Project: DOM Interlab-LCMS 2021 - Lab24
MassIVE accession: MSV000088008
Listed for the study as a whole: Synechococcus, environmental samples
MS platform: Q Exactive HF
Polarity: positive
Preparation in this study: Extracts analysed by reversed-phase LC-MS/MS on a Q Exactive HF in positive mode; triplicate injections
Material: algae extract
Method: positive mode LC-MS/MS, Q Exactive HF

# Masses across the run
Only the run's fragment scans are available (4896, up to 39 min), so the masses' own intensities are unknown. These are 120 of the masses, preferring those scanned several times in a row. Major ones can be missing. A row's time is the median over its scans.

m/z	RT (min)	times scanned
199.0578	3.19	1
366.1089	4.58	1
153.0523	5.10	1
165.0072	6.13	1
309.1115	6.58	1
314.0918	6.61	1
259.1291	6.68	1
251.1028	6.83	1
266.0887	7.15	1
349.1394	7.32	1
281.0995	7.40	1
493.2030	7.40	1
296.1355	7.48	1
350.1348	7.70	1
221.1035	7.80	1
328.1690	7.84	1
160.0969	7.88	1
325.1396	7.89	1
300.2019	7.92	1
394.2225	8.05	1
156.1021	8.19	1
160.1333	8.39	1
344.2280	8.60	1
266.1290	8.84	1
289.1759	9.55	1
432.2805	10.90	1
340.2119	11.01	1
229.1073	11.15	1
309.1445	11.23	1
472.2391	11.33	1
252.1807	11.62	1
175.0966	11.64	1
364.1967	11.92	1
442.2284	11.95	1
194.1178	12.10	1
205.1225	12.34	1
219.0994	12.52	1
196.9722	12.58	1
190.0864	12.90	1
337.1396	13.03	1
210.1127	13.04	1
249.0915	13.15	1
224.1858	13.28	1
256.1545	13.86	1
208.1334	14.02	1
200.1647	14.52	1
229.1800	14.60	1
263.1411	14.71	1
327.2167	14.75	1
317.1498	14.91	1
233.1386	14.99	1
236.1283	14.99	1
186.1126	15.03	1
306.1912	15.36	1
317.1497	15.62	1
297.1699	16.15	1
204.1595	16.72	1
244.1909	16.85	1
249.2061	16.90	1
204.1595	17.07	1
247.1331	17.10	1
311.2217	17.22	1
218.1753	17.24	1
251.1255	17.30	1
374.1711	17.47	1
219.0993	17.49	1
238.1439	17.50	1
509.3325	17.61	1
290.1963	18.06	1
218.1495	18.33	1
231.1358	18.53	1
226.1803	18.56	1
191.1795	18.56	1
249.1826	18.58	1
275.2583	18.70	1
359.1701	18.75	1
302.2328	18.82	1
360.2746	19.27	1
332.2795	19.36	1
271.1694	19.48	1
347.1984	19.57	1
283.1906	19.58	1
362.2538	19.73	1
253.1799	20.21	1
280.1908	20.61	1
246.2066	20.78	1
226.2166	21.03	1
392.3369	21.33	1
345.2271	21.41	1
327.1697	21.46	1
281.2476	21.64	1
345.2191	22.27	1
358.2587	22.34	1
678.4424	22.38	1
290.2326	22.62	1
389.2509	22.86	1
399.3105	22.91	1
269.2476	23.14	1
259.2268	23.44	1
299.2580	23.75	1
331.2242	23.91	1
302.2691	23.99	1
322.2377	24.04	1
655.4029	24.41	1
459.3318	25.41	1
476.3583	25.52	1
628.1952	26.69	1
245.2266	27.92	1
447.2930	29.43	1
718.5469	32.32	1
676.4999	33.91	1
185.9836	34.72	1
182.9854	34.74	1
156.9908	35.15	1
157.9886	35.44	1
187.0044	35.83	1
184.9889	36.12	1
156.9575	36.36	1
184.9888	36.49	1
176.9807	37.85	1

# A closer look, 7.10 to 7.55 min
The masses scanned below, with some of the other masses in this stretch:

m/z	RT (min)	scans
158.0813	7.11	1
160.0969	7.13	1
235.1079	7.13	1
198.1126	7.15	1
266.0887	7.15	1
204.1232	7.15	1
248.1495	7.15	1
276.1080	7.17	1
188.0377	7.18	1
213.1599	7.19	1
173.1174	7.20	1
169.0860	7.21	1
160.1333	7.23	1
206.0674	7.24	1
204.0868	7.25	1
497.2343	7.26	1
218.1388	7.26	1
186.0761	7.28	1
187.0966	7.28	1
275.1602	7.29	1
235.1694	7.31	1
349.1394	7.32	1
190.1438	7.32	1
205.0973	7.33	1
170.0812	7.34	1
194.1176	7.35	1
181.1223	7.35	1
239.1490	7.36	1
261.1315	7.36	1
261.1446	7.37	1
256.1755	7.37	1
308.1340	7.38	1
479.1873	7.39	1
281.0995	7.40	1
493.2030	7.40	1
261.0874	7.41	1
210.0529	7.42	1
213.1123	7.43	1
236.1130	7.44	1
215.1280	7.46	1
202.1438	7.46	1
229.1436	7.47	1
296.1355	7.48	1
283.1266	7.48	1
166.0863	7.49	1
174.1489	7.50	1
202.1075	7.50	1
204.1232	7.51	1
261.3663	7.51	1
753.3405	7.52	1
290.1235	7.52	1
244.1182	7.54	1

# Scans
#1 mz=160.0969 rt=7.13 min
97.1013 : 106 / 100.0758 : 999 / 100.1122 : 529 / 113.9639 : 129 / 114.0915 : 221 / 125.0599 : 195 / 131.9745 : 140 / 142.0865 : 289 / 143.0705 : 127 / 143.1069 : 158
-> Ion C7H14NO3+, likely [M+H]+ of C7H13NO3; structure open.
Peak formulas, by exact mass:
  m/z 100.0758 C5H10NO+ (C2H4O2 lost)
  m/z 114.0915 C6H12NO+ (CH2O2 lost)
  m/z 125.0599 C7H9O2+ (H2O + NH3 lost)
  m/z 142.0865 C7H12NO2+ (H2O lost)
  m/z 143.0705 C7H11O3+ (NH3 lost)

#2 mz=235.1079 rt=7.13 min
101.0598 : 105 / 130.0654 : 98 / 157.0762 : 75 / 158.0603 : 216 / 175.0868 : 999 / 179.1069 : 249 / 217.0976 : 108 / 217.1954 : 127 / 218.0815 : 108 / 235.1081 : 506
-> Ion C12H15N2O3+, likely [M+H]+ of C12H14N2O3; structure open.
Peak formulas, by exact mass:
  m/z 101.0598 C5H9O2+ (C7H6N2O lost)
  m/z 130.0654 C9H8N+ (C3H7NO3 lost)
  m/z 157.0762 C10H9N2+ (C2H6O3 lost)
  m/z 158.0603 C10H8NO+ (C2H7NO2 lost)
  m/z 175.0868 C10H11N2O+ (C2H4O2 lost)
  m/z 179.1069 C11H15O2+ (CN2O lost)
  m/z 217.0976 C12H13N2O2+ (H2O lost)
  m/z 218.0815 C12H12NO3+ (NH3 lost)
  m/z 235.1081 C12H15N2O3+ (precursor)

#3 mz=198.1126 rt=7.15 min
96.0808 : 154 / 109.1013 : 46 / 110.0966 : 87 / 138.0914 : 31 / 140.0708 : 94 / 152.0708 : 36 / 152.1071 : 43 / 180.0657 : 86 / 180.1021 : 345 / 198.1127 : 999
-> The ion is C10H16NO3+.
Peak formulas, by exact mass:
  m/z 96.0808 C6H10N+ (C4H6O3 lost)
  m/z 109.1013 C8H13+ (C2H3NO3 lost)
  m/z 110.0966 C7H12N+ (C3H4O3 lost)
  m/z 138.0914 C8H12NO+ (C2H4O2 lost)
  m/z 140.0708 C7H10NO2+ (C3H6O lost)
  m/z 152.0708 C8H10NO2+ (C2H6O lost)
  m/z 152.1071 C9H14NO+ (CH2O2 lost)
  m/z 180.1021 C10H14NO2+ (H2O lost)
  m/z 198.1127 C10H16NO3+ (precursor)

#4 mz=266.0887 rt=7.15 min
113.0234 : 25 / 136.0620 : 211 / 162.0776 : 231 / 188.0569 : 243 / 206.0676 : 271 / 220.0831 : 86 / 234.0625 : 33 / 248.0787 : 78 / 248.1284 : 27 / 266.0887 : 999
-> Ion C10H12N5O4+, likely [M+H]+ of C10H11N5O4; structure open. Likely class: Carboxylic acids and derivatives.
Peak formulas, by exact mass:
  m/z 113.0234 C5H5O3+ (C5H7N5O lost)
  m/z 136.0620 C5H6N5+ (C5H6O4 lost)
  m/z 162.0776 C7H8N5+ (C3H4O4 lost)
  m/z 188.0569 C8H6N5O+ (C2H6O3 lost)
  m/z 206.0676 C8H8N5O2+ (C2H4O2 lost)
  m/z 220.0831 C9H10N5O2+ (CH2O2 lost)
  m/z 234.0625 C9H8N5O3+ (CH4O lost)
  m/z 248.0787 C10H10N5O3+ (H2O lost)
  m/z 266.0887 C10H12N5O4+ (precursor)

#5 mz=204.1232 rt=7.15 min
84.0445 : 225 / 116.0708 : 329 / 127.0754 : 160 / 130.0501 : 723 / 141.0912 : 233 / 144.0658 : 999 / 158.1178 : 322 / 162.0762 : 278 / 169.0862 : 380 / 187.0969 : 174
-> The ion is C9H18NO4+. Likely class: Carboxylic acids and derivatives.
Peak formulas, by exact mass:
  m/z 84.0445 C4H6NO+ (C5H12O3 lost)
  m/z 116.0708 C5H10NO2+ (C4H8O2 lost)
  m/z 127.0754 C7H11O2+ (C2H7NO2 lost)
  m/z 130.0501 C5H8NO3+ (C4H10O lost)
  m/z 141.0912 C8H13O2+ (CH5NO2 lost)
  m/z 144.0658 C6H10NO3+ (C3H8O lost)
  m/z 158.1178 C8H16NO2+ (CH2O2 lost)
  m/z 162.0762 C6H12NO4+ (C3H6 lost)
  m/z 169.0862 C9H13O3+ (H2O + NH3 lost)
  m/z 187.0969 C9H15O4+ (NH3 lost)

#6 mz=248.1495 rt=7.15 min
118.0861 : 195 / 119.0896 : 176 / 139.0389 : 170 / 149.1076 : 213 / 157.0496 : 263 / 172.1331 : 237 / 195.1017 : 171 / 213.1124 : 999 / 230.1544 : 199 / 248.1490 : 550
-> The ion is C11H22NO5+.
Peak formulas, by exact mass:
  m/z 172.1331 C9H18NO2+ (C2H4O3 lost)
  m/z 195.1017 C11H15O3+ (2 H2O + NH3 lost)
  m/z 213.1124 C11H17O4+ (H2O + NH3 lost)
  m/z 248.1490 C11H22NO5+ (precursor)

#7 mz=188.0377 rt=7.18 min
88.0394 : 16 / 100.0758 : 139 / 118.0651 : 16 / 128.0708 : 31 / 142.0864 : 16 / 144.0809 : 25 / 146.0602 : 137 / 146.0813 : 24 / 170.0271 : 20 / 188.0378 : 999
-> Neutral losses: H2O to 170.0271. Fragments with one fitting formula: 128.0708 C6H10NO2+, 100.0758 C5H10NO+, 88.0394 C3H6NO2+.

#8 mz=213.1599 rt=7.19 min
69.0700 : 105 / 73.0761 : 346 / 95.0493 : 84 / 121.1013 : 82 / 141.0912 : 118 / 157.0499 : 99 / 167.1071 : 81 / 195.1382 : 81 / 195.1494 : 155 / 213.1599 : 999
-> Tentative composition C11H21N2O2+.
Peak formulas, by exact mass:
  m/z 69.0700 C5H9+ (C6H12N2O2 lost)
  m/z 73.0761 C3H9N2+ (C8H12O2 lost)
  m/z 95.0493 C6H7O+ (C5H14N2O lost)
  m/z 141.0912 C8H13O2+ (C3H8N2 lost)
  m/z 167.1071 C10H15O2+ (CH6N2 lost)
  m/z 195.1494 C11H19N2O+ (H2O lost)
  m/z 213.1599 C11H21N2O2+ (precursor)

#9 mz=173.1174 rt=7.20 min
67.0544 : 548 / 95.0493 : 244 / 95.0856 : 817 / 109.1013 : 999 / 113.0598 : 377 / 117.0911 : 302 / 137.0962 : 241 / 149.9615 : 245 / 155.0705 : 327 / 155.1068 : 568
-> Ion C9H17O3+, likely [M+H]+ of C9H16O3; structure open.
Peak formulas, by exact mass:
  m/z 67.0544 C5H7+ (C4H10O3 lost)
  m/z 95.0493 C6H7O+
  m/z 95.0856 C7H11+ (C2H6O3 lost)
  m/z 109.1013 C8H13+ (CH2O2 + H2O lost)
  m/z 113.0598 C6H9O2+ (C3H8O lost)
  m/z 117.0911 C6H13O2+ (C3H4O lost)
  m/z 137.0962 C9H13O+ (2 H2O lost)
  m/z 155.1068 C9H15O2+ (H2O lost)

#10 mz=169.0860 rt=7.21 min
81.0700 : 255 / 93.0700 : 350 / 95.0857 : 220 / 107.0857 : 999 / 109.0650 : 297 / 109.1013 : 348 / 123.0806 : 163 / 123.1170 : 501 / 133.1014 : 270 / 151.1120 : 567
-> Ion C9H13O3+, likely [M+H]+ of C9H12O3; structure open.
Peak formulas, by exact mass:
  m/z 81.0700 C6H9+ (C3H4O3 lost)
  m/z 93.0700 C7H9+ (C2H4O3 lost)
  m/z 95.0857 C7H11+ (C2H2O3 lost)
  m/z 107.0857 C8H11+ (CH2O3 lost)
  m/z 109.0650 C7H9O+ (C2H4O2 lost)
  m/z 123.0806 C8H11O+ (CH2O2 lost)

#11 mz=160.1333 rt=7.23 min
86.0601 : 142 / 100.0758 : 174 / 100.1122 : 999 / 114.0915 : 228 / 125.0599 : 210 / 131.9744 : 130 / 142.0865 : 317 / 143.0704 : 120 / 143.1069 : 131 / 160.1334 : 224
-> The ion is C8H18NO2+.
Peak formulas, by exact mass:
  m/z 86.0601 C4H8NO+ (C4H10O lost)
  m/z 100.0758 C5H10NO+ (C3H8O lost)
  m/z 100.1122 C6H14N+ (C2H4O2 lost)
  m/z 114.0915 C6H12NO+ (C2H6O lost)
  m/z 143.1069 C8H15O2+ (NH3 lost)
  m/z 160.1334 C8H18NO2+ (precursor)

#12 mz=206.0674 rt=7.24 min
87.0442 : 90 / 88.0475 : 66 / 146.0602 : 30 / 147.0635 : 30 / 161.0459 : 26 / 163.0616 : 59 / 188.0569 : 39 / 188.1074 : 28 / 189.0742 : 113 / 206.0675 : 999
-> Tentative composition C8H8N5O2+. The call may need more than this one scan.

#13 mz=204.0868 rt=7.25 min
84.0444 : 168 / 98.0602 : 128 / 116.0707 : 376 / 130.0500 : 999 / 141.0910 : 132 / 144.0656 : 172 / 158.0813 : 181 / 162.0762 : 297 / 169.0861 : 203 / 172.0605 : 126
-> Ion C8H14NO5+, likely [M+H]+ of C8H13NO5; structure open.
Peak formulas, by exact mass:
  m/z 84.0444 C4H6NO+ (C4H8O4 lost)
  m/z 98.0602 C5H8NO+ (C3H6O4 lost)
  m/z 116.0707 C5H10NO2+ (C3H4O3 lost)
  m/z 130.0500 C5H8NO3+ (C3H6O2 lost)
  m/z 144.0656 C6H10NO3+ (C2H4O2 lost)
  m/z 158.0813 C7H12NO3+ (CH2O2 lost)
  m/z 162.0762 C6H12NO4+ (C2H2O lost)
  m/z 172.0605 C7H10NO4+ (CH4O lost)

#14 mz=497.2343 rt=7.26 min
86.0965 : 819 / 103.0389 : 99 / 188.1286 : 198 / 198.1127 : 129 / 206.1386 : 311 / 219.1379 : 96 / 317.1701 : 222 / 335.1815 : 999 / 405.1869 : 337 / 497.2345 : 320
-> Ion C20H37N2O12+, likely [M+H]+ of C20H36N2O12; structure open.
Peak formulas, by exact mass:
  m/z 86.0965 C5H12N+
  m/z 103.0389 C4H7O3+
  m/z 188.1286 C9H18NO3+
  m/z 198.1127 C10H16NO3+
  m/z 206.1386 C9H20NO4+
  m/z 219.1379 C14H19O2+
  m/z 335.1815 C14H27N2O7+ (C6H10O5 lost)
  m/z 405.1869 C17H29N2O9+ (C3H8O3 lost)
  m/z 497.2345 C20H37N2O12+ (precursor)

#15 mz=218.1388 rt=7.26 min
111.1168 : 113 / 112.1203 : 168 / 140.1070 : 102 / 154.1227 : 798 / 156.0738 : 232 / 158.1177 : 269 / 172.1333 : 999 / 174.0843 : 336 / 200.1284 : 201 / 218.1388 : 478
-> The ion is C10H20NO4+.
Peak formulas, by exact mass:
  m/z 111.1168 C8H15+ (C2H5NO4 lost)
  m/z 140.1070 C8H14NO+ (C2H6O3 lost)
  m/z 154.1227 C9H16NO+ (CH2O2 + H2O lost)
  m/z 158.1177 C8H16NO2+ (C2H4O2 lost)
  m/z 172.1333 C9H18NO2+ (CH2O2 lost)
  m/z 200.1284 C10H18NO3+ (H2O lost)
  m/z 218.1388 C10H20NO4+ (precursor)

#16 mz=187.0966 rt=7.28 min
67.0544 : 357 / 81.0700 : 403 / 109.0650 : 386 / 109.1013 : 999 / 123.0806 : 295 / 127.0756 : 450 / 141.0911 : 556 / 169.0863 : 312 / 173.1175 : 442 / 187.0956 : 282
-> The ion is C9H15O4+.
Peak formulas, by exact mass:
  m/z 67.0544 C5H7+ (C4H8O4 lost)
  m/z 81.0700 C6H9+ (C3H6O4 lost)
  m/z 109.0650 C7H9O+ (C2H6O3 lost)
  m/z 109.1013 C8H13+ (CH2O4 lost)
  m/z 123.0806 C8H11O+ (CH2O2 + H2O lost)
  m/z 127.0756 C7H11O2+ (C2H4O2 lost)
  m/z 141.0911 C8H13O2+ (CH2O2 lost)
  m/z 169.0863 C9H13O3+ (H2O lost)
  m/z 187.0956 C9H15O4+ (precursor)

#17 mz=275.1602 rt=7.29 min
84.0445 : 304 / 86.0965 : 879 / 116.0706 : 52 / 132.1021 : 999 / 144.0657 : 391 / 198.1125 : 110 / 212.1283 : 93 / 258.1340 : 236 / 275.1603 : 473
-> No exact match. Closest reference: gamma-Glutamylleucine, CC(C)CC(NC(=O)CCC(N)C(=O)O)C(=O)O ([M+H]+ 261.1445), shifted by +14.0157 (+CH2). (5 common, 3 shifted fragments) That gives C12H22N2O5 ([M+H]+). Reads as one more CH2 (methylated form or homolog).
Peak formulas, by exact mass:
  m/z 84.0445 C4H6NO+ (C8H17NO4 lost)
  m/z 86.0965 C5H12N+ (C7H11NO5 lost)
  m/z 116.0706 C5H10NO2+ (C7H13NO3 lost)
  m/z 132.1021 C6H14NO2+ (C6H9NO3 lost)
  m/z 144.0657 C6H10NO3+ (C6H13NO2 lost)
  m/z 198.1125 C10H16NO3+ (C2H7NO2 lost)
  m/z 212.1283 C11H18NO3+ (CH5NO2 lost)
  m/z 258.1340 C12H20NO5+ (NH3 lost)
  m/z 275.1603 C12H23N2O5+ (precursor)

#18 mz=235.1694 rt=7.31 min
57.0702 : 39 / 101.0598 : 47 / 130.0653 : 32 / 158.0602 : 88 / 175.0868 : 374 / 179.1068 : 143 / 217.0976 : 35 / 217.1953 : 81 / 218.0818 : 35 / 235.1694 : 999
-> Tentative composition C15H23O2+.

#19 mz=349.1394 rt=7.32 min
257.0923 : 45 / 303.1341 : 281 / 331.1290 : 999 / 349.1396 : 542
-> Ion C17H21N2O6+, likely [M+H]+ of C17H20N2O6; structure open.
Peak formulas, by exact mass:
  m/z 257.0923 C14H13N2O3+ (C3H8O3 lost)
  m/z 303.1341 C16H19N2O4+ (CH2O2 lost)
  m/z 331.1290 C17H19N2O5+ (H2O lost)
  m/z 349.1396 C17H21N2O6+ (precursor)

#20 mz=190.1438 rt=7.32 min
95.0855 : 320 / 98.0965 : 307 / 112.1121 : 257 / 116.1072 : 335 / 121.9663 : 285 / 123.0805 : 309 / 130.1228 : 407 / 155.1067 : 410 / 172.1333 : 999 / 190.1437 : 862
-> The ion is C9H20NO3+.
Peak formulas, by exact mass:
  m/z 95.0855 C7H11+
  m/z 98.0965 C6H12N+ (C3H8O3 lost)
  m/z 112.1121 C7H14N+ (C2H6O3 lost)
  m/z 116.1072 C6H14NO+ (C3H6O2 lost)
  m/z 123.0805 C8H11O+
  m/z 130.1228 C7H16NO+ (C2H4O2 lost)
  m/z 155.1067 C9H15O2+ (H2O + NH3 lost)
  m/z 172.1333 C9H18NO2+ (H2O lost)
  m/z 190.1437 C9H20NO3+ (precursor)

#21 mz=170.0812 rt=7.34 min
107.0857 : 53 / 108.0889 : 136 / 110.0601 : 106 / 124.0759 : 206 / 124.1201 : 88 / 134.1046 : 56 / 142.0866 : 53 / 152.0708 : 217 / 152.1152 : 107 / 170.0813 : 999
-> Ion C8H12NO3+, likely [M+H]+ of C8H11NO3; structure open.
Peak formulas, by exact mass:
  m/z 110.0601 C6H8NO+ (C2H4O2 lost)
  m/z 124.0759 C7H10NO+ (CH2O2 lost)
  m/z 142.0866 C7H12NO2+ (CO lost)
  m/z 152.0708 C8H10NO2+ (H2O lost)
  m/z 170.0813 C8H12NO3+ (precursor)

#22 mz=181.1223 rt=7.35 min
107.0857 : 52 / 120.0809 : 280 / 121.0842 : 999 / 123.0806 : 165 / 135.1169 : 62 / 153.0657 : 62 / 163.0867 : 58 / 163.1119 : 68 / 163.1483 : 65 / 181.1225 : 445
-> Fragments with one fitting formula: 163.1119 C11H15O+, 135.1169 C10H15+, 123.0806 C8H11O+, 120.0809 C8H10N+, 107.0857 C8H11+.

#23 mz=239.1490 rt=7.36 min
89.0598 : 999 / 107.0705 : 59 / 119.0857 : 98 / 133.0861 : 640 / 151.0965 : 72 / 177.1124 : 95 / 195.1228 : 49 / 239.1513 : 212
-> Likely pentaethylene glycol, OCCOCCOCCOCCOCCO (C10H22O6, [M+H]+). Likely class: Organooxygen compounds.
Ranked candidates for C10H22O6 [M+H]+:
  pentaethylene glycol, OCCOCCOCCOCCOCCO: 0.87
  none of these: 0.13
Peak formulas, by exact mass:
  m/z 89.0598 C4H9O2+ (*CCOCCO)
  m/z 107.0705 C4H11O3+ (*OCCOCCO)
  m/z 119.0857 C9H11+
  m/z 133.0861 C6H13O3+ (*CCOCCOCCO)
  m/z 151.0965 C6H15O4+ (*OCCOCCOCCO)
  m/z 177.1124 C8H17O4+ (*CCOCCOCCOCCO)
  m/z 195.1228 C8H19O5+ (C2H4O lost)
  m/z 239.1513 C10H23O6+ (precursor)

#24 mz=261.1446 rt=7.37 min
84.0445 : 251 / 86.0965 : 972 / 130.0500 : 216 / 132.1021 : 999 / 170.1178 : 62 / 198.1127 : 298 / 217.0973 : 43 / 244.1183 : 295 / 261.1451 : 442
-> Putatively gamma-Glutamylleucine (C11H20N2O5, [M+H]+): CC(C)CC(NC(=O)CCC(N)C(=O)O)C(=O)O Regioisomers cannot be ruled out by MS2.
Peak formulas, by exact mass:
  m/z 84.0445 C4H6NO+ (C7H15NO4 lost)
  m/z 86.0965 C5H12N+ (C6H9NO5 lost)
  m/z 130.0500 C5H8NO3+ (C6H13NO2 lost)
  m/z 132.1021 C6H14NO2+ (C5H7NO3 lost)
  m/z 170.1178 C9H16NO2+ (C2H5NO3 lost)
  m/z 198.1127 C10H16NO3+ (CH5NO2 lost)
  m/z 244.1183 C11H18NO5+ (NH3 lost)
  m/z 261.1451 C11H21N2O5+ (precursor)

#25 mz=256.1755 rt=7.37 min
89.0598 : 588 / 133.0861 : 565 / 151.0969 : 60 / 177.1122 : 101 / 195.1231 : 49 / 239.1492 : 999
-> Elutes with scan 23, and the two masses fit one molecule, C10H22O6, as [M+H]+ there and [M+NH4]+ here. pentaethylene glycol, OCCOCCOCCOCCOCCO; C10H22O6, [M+NH4]+. No standard was run.
Ranked candidates for C10H22O6 [M+NH4]+:
  pentaethylene glycol, OCCOCCOCCOCCOCCO: 0.91
  none of these: 0.09
Peak formulas, by exact mass:
  m/z 89.0598 C4H9O2+ (*CCOCCO)
  m/z 133.0861 C6H13O3+ (*CCOCCOCCO)
  m/z 151.0969 C6H15O4+ (*OCCOCCOCCO)
  m/z 177.1122 C8H17O4+ (*CCOCCOCCOCCO)
  m/z 195.1231 C8H19O5+ (*OCCOCCOCCOCCO)
  m/z 239.1492 C10H23O6+ (NH3 lost)

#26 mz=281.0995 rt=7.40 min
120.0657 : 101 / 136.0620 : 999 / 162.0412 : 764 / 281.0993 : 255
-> [M+H]+ of C10H12N6O4; best candidate, uncertain: 3-hydroxy-2-(7H-purin-6-ylcarbamoylamino)butanoic acid, CC(O)C(NC(=O)Nc1ncnc2nc[nH]c12)C(=O)O.
Ranked candidates for C10H12N6O4 [M+H]+:
  3-hydroxy-2-(7H-purin-6-ylcarbamoylamino)butanoic acid, CC(O)C(NC(=O)Nc1ncnc2nc[nH]c12)C(=O)O: 0.66
  none of these: 0.34
Peak formulas, by exact mass:
  m/z 120.0657 C4H10NO3+ (C6H3N5O lost)
  m/z 136.0620 C5H6N5+ (C5H7NO4 lost)
  m/z 162.0412 C6H4N5O+ (C4H9NO3 lost)
  m/z 281.0993 C10H13N6O4+ (precursor)

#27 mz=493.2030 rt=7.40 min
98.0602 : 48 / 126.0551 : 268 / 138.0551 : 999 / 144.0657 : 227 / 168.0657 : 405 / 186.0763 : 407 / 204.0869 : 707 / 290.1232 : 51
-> Ion C20H33N2O12+, likely [M+H]+ of C20H32N2O12; structure open.
Peak formulas, by exact mass:
  m/z 98.0602 C5H8NO+
  m/z 126.0551 C6H8NO2+
  m/z 138.0551 C7H8NO2+
  m/z 144.0657 C6H10NO3+
  m/z 168.0657 C8H10NO3+
  m/z 186.0763 C8H12NO4+
  m/z 204.0869 C8H14NO5+
  m/z 290.1232 C12H20NO7+

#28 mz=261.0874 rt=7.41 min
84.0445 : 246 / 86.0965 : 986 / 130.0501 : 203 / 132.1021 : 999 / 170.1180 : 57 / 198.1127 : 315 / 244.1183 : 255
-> Likely 4-(2-Hydroxyethyl)-1-piperazineethanesulfonic acid, O=S(=O)(O)CCN1CCN(CCO)CC1 (C8H18N2O4S, [M+Na]+).
Ranked candidates for C8H18N2O4S [M+Na]+:
  4-(2-Hydroxyethyl)-1-piperazineethanesulfonic acid, O=S(=O)(O)CCN1CCN(CCO)CC1: 0.73
  none of these: 0.27
Peak formulas, by exact mass:
  m/z 84.0445 C4H6NO+
  m/z 86.0965 C5H12N+ (C3H6NNaO4S lost)
  m/z 130.0501 C5H8NO3+
  m/z 132.1021 C6H14NO2+ (C2H4NNaO2S lost)

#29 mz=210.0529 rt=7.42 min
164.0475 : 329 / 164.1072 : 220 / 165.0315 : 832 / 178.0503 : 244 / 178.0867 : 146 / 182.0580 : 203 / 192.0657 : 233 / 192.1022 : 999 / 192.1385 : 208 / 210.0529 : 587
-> Probably not a sample metabolite as such: calcium adduct ion, CaC4H14N2O5+.

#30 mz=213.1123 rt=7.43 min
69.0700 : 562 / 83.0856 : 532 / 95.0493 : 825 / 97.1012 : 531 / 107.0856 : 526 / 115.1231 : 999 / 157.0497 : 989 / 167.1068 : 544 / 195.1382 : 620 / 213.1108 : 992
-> The ion is C11H17O4+.
Peak formulas, by exact mass:
  m/z 69.0700 C5H9+ (C6H8O4 lost)
  m/z 83.0856 C6H11+ (C5H6O4 lost)
  m/z 95.0493 C6H7O+ (C5H10O3 lost)
  m/z 97.1012 C7H13+ (C4H4O4 lost)
  m/z 107.0856 C8H11+ (C3H6O4 lost)
  m/z 157.0497 C7H9O4+ (C4H8 lost)
  m/z 167.1068 C10H15O2+ (CH2O2 lost)
  m/z 213.1108 C11H17O4+ (precursor)

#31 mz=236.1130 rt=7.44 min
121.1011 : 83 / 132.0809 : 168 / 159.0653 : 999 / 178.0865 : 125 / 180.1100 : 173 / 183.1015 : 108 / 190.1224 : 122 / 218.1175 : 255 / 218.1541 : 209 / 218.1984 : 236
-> Tentative composition C9H18NO6+.

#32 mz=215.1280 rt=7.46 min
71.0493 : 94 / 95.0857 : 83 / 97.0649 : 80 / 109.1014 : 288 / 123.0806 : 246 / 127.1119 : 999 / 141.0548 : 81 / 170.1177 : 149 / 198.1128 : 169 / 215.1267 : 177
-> Ion C11H19O4+, likely [M+H]+ of C11H18O4; structure open.
Peak formulas, by exact mass:
  m/z 71.0493 C4H7O+ (C7H12O3 lost)
  m/z 95.0857 C7H11+ (C4H8O4 lost)
  m/z 97.0649 C6H9O+ (C5H10O3 lost)
  m/z 109.1014 C8H13+ (C3H6O4 lost)
  m/z 123.0806 C8H11O+ (C3H8O3 lost)
  m/z 127.1119 C8H15O+ (C3H4O3 lost)
  m/z 141.0548 C7H9O3+ (C4H10O lost)
  m/z 215.1267 C11H19O4+ (precursor)

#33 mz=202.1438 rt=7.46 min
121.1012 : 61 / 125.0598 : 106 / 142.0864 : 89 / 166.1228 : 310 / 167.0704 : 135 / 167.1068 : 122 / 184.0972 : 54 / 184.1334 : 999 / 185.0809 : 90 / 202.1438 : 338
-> Ion C10H20NO3+, likely [M+H]+ of C10H19NO3; structure open.
Ranked candidates for C10H19NO3 [M+H]+:
  4-amino-5-oxodecanoic acid, CCCCCC(=O)C(N)CCC(=O)O: 0.23
  8(S)-Amino-2(R)-methyl-7-oxononanoic acid, CC(N)C(=O)CCCCC(C)C(=O)O: 0.04
  none of these: 0.73
Peak formulas, by exact mass:
  m/z 125.0598 C7H9O2+
  m/z 142.0864 C7H12NO2+ (C3H8O lost)
  m/z 166.1228 C10H16NO+ (2 H2O lost)
  m/z 167.1068 C10H15O2+ (H2O + NH3 lost)
  m/z 184.1334 C10H18NO2+ (H2O lost)
  m/z 202.1438 C10H20NO3+ (precursor)

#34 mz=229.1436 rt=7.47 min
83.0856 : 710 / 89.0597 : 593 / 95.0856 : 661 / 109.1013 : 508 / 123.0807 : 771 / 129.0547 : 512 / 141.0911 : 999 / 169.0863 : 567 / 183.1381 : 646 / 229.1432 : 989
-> Ion C12H21O4+, likely [M+H]+ of C12H20O4; structure open.
Peak formulas, by exact mass:
  m/z 83.0856 C6H11+ (C6H10O4 lost)
  m/z 89.0597 C4H9O2+ (C8H12O2 lost)
  m/z 95.0856 C7H11+ (C5H10O4 lost)
  m/z 109.1013 C8H13+ (C4H8O4 lost)
  m/z 123.0807 C8H11O+ (C4H10O3 lost)
  m/z 129.0547 C6H9O3+ (C6H12O lost)
  m/z 141.0911 C8H13O2+ (C4H8O2 lost)
  m/z 169.0863 C9H13O3+ (C3H8O lost)
  m/z 183.1381 C11H19O2+ (CH2O2 lost)
  m/z 229.1432 C12H21O4+ (precursor)

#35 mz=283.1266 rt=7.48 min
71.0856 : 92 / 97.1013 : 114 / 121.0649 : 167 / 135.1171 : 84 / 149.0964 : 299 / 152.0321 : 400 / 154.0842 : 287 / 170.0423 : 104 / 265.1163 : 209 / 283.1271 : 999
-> Ion C11H20N2NaO5+, likely [M+Na]+ of C11H20N2O5; structure open.
Peak formulas, by exact mass:
  m/z 71.0856 C5H11+
  m/z 97.1013 C7H13+ (C4H7N2NaO5 lost)
  m/z 121.0649 C8H9O+
  m/z 135.1171 C10H15+ (CH5N2NaO5 lost)
  m/z 149.0964 C10H13O+
  m/z 152.0321 C5H7NNaO3+ (C6H13NO2 lost)
  m/z 154.0842 C6H13NNaO2+ (C5H7NO3 lost)
  m/z 170.0423 C5H9NNaO4+ (C6H11NO lost)
  m/z 265.1163 C11H18N2NaO4+ (H2O lost)
  m/z 283.1271 C11H20N2NaO5+ (precursor)

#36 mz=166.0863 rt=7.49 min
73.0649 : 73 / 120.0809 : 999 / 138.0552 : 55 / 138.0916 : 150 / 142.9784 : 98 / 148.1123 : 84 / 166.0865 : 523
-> The ion is C9H12NO2+.
Peak formulas, by exact mass:
  m/z 73.0649 C4H9O+ (C5H3NO lost)
  m/z 120.0809 C8H10N+ (CH2O2 lost)
  m/z 138.0552 C7H8NO2+ (C2H4 lost)
  m/z 138.0916 C8H12NO+ (CO lost)
  m/z 166.0865 C9H12NO2+ (precursor)

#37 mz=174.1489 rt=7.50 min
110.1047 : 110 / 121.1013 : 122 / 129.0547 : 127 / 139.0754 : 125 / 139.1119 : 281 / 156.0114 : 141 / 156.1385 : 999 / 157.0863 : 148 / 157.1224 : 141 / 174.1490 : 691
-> The ion is C9H20NO2+.
Peak formulas, by exact mass:
  m/z 139.1119 C9H15O+ (H2O + NH3 lost)
  m/z 156.1385 C9H18NO+ (H2O lost)
  m/z 157.1224 C9H17O2+ (NH3 lost)
  m/z 174.1490 C9H20NO2+ (precursor)

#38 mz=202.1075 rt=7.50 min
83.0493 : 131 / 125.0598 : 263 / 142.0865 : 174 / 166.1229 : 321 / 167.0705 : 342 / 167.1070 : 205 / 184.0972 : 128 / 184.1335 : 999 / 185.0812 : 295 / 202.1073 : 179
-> The ion is C9H16NO4+.

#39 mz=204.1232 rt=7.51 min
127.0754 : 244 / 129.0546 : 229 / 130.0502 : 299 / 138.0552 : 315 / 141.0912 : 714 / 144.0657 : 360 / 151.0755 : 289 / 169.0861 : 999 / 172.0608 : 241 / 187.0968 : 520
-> The ion is C9H18NO4+.
Peak formulas, by exact mass:
  m/z 127.0754 C7H11O2+ (C2H7NO2 lost)
  m/z 129.0546 C6H9O3+ (C3H9NO lost)
  m/z 141.0912 C8H13O2+ (CH5NO2 lost)
  m/z 151.0755 C9H11O2+ (2 H2O + NH3 lost)
  m/z 169.0861 C9H13O3+ (H2O + NH3 lost)
  m/z 187.0968 C9H15O4+ (NH3 lost)

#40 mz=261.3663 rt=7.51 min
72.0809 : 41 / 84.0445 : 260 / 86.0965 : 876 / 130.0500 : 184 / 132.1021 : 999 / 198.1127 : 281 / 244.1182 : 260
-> No annotation.

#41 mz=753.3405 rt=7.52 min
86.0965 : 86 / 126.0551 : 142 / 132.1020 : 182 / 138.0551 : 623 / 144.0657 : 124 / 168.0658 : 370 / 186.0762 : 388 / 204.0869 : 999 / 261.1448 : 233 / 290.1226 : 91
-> Fragments with one fitting formula: 168.0658 C8H10NO3+, 144.0657 C6H10NO3+, 138.0551 C7H8NO2+, 132.1020 C6H14NO2+, 126.0551 C6H8NO2+, 86.0965 C5H12N+.

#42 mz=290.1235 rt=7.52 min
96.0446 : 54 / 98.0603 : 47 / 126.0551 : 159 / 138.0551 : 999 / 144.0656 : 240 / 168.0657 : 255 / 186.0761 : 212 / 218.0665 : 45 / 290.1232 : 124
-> The ion is C12H20NO7+.
Ranked candidates for C12H19NO7 [M+H]+:
  C=C(C)C(=O)OC1OC(CO)C(O)C(O)C1NC(C)=O: 0.13
  CC(=O)N(C(=O)C1CC1)C1C(O)OC(CO)C(O)C1O (in silico): 0.04
  C=C(C)C(=O)OCC1OC(O)C(NC(C)=O)C(O)C1O: 0.03
  none of these: 0.80
Peak formulas, by exact mass:
  m/z 96.0446 C5H6NO+ (C7H14O6 lost)
  m/z 98.0603 C5H8NO+ (C7H12O6 lost)
  m/z 126.0551 C6H8NO2+ (C6H12O5 lost)
  m/z 138.0551 C7H8NO2+ (C5H12O5 lost)
  m/z 144.0656 C6H10NO3+ (C6H10O4 lost)
  m/z 168.0657 C8H10NO3+ (C4H10O4 lost)
  m/z 186.0761 C8H12NO4+ (C4H8O3 lost)
  m/z 218.0665 C8H12NO6+ (C4H8O lost)
  m/z 290.1232 C12H20NO7+ (precursor)

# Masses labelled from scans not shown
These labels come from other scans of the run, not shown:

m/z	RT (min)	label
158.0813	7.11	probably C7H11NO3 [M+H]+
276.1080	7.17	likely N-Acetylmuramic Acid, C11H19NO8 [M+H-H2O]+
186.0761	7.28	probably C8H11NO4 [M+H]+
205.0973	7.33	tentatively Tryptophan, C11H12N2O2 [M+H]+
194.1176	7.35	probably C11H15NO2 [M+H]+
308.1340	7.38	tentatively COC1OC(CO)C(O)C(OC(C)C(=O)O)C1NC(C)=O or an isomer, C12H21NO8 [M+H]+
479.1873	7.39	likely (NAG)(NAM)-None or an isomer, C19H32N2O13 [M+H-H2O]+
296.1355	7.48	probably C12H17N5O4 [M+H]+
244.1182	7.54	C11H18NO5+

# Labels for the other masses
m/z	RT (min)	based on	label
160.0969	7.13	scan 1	probably C7H13NO3 [M+H]+
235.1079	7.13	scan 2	probably C12H14N2O3 [M+H]+
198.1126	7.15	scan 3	C10H16NO3+
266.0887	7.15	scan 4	probably C10H11N5O4 [M+H]+
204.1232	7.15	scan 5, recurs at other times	C9H18NO4+ (perhaps background, or a peak's tail)
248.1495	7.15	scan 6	C11H22NO5+
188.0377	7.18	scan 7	unknown
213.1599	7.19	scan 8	tentatively C11H21N2O2+
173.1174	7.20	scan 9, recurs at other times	probably C9H16O3 [M+H]+ (perhaps background, or a peak's tail)
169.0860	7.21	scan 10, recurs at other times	probably C9H12O3 [M+H]+ (perhaps background, or a peak's tail)
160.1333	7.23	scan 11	C8H18NO2+
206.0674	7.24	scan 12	tentatively C8H8N5O2+
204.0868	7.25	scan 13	probably C8H13NO5 [M+H]+
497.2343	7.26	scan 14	probably C20H36N2O12 [M+H]+
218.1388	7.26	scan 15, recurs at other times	C10H20NO4+ (perhaps background, or a peak's tail)
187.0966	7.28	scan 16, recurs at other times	C9H15O4+ (perhaps background, or a peak's tail)
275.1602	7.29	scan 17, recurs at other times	probably C12H22N2O5 [M+H]+ (perhaps background, or a peak's tail)
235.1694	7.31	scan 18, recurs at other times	tentatively C15H23O2+ (perhaps background, or a peak's tail)
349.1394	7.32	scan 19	probably C17H20N2O6 [M+H]+
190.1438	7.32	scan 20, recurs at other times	C9H20NO3+ (perhaps background, or a peak's tail)
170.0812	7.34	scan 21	probably C8H11NO3 [M+H]+
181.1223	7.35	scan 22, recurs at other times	unknown (perhaps background, or a peak's tail)
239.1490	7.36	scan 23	likely pentaethylene glycol, C10H22O6 [M+H]+, usually a lab contaminant
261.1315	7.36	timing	probably [M+Na]+ of the molecule that gives 239.1490 (likely pentaethylene glycol), usually a lab contaminant
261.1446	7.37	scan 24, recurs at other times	putatively gamma-Glutamylleucine or an isomer, C11H20N2O5 [M+H]+ (perhaps background, or a peak's tail)
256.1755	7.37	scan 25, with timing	probably [M+NH4]+ of the molecule that gives 239.1490 (likely pentaethylene glycol), usually a lab contaminant
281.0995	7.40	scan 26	tentatively 3-hydroxy-2-(7H-purin-6-ylcarbamoylamino)butanoic acid, C10H12N6O4 [M+H]+
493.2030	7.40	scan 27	probably C20H32N2O12 [M+H]+
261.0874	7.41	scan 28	likely 4-(2-Hydroxyethyl)-1-piperazineethanesulfonic acid, C8H18N2O4S [M+Na]+, usually a lab contaminant
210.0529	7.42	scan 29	probably a calcium adduct ion
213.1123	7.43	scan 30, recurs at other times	C11H17O4+ (perhaps background, or a peak's tail)
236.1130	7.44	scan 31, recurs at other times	tentatively C9H18NO6+ (perhaps background, or a peak's tail)
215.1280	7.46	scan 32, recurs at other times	probably C11H18O4 [M+H]+ (perhaps background, or a peak's tail)
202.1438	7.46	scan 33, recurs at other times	probably C10H19NO3 [M+H]+ (perhaps background, or a peak's tail)
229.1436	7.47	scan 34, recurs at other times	probably C12H20O4 [M+H]+ (perhaps background, or a peak's tail)
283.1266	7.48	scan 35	probably C11H20N2O5 [M+Na]+
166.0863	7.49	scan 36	C9H12NO2+
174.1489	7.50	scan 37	C9H20NO2+
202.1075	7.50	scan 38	probably C9H16NO4+
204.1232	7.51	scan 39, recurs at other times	C9H18NO4+ (perhaps background, or a peak's tail)
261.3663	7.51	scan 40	unknown
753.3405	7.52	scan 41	unknown
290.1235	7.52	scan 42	C12H20NO7+

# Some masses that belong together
- At 7.36 min, 3 masses probably come from one molecule, likely pentaethylene glycol (C10H22O6), usually a lab contaminant: 239.1490 [M+H]+, 261.1315 [M+Na]+ and 256.1755 [M+NH4]+.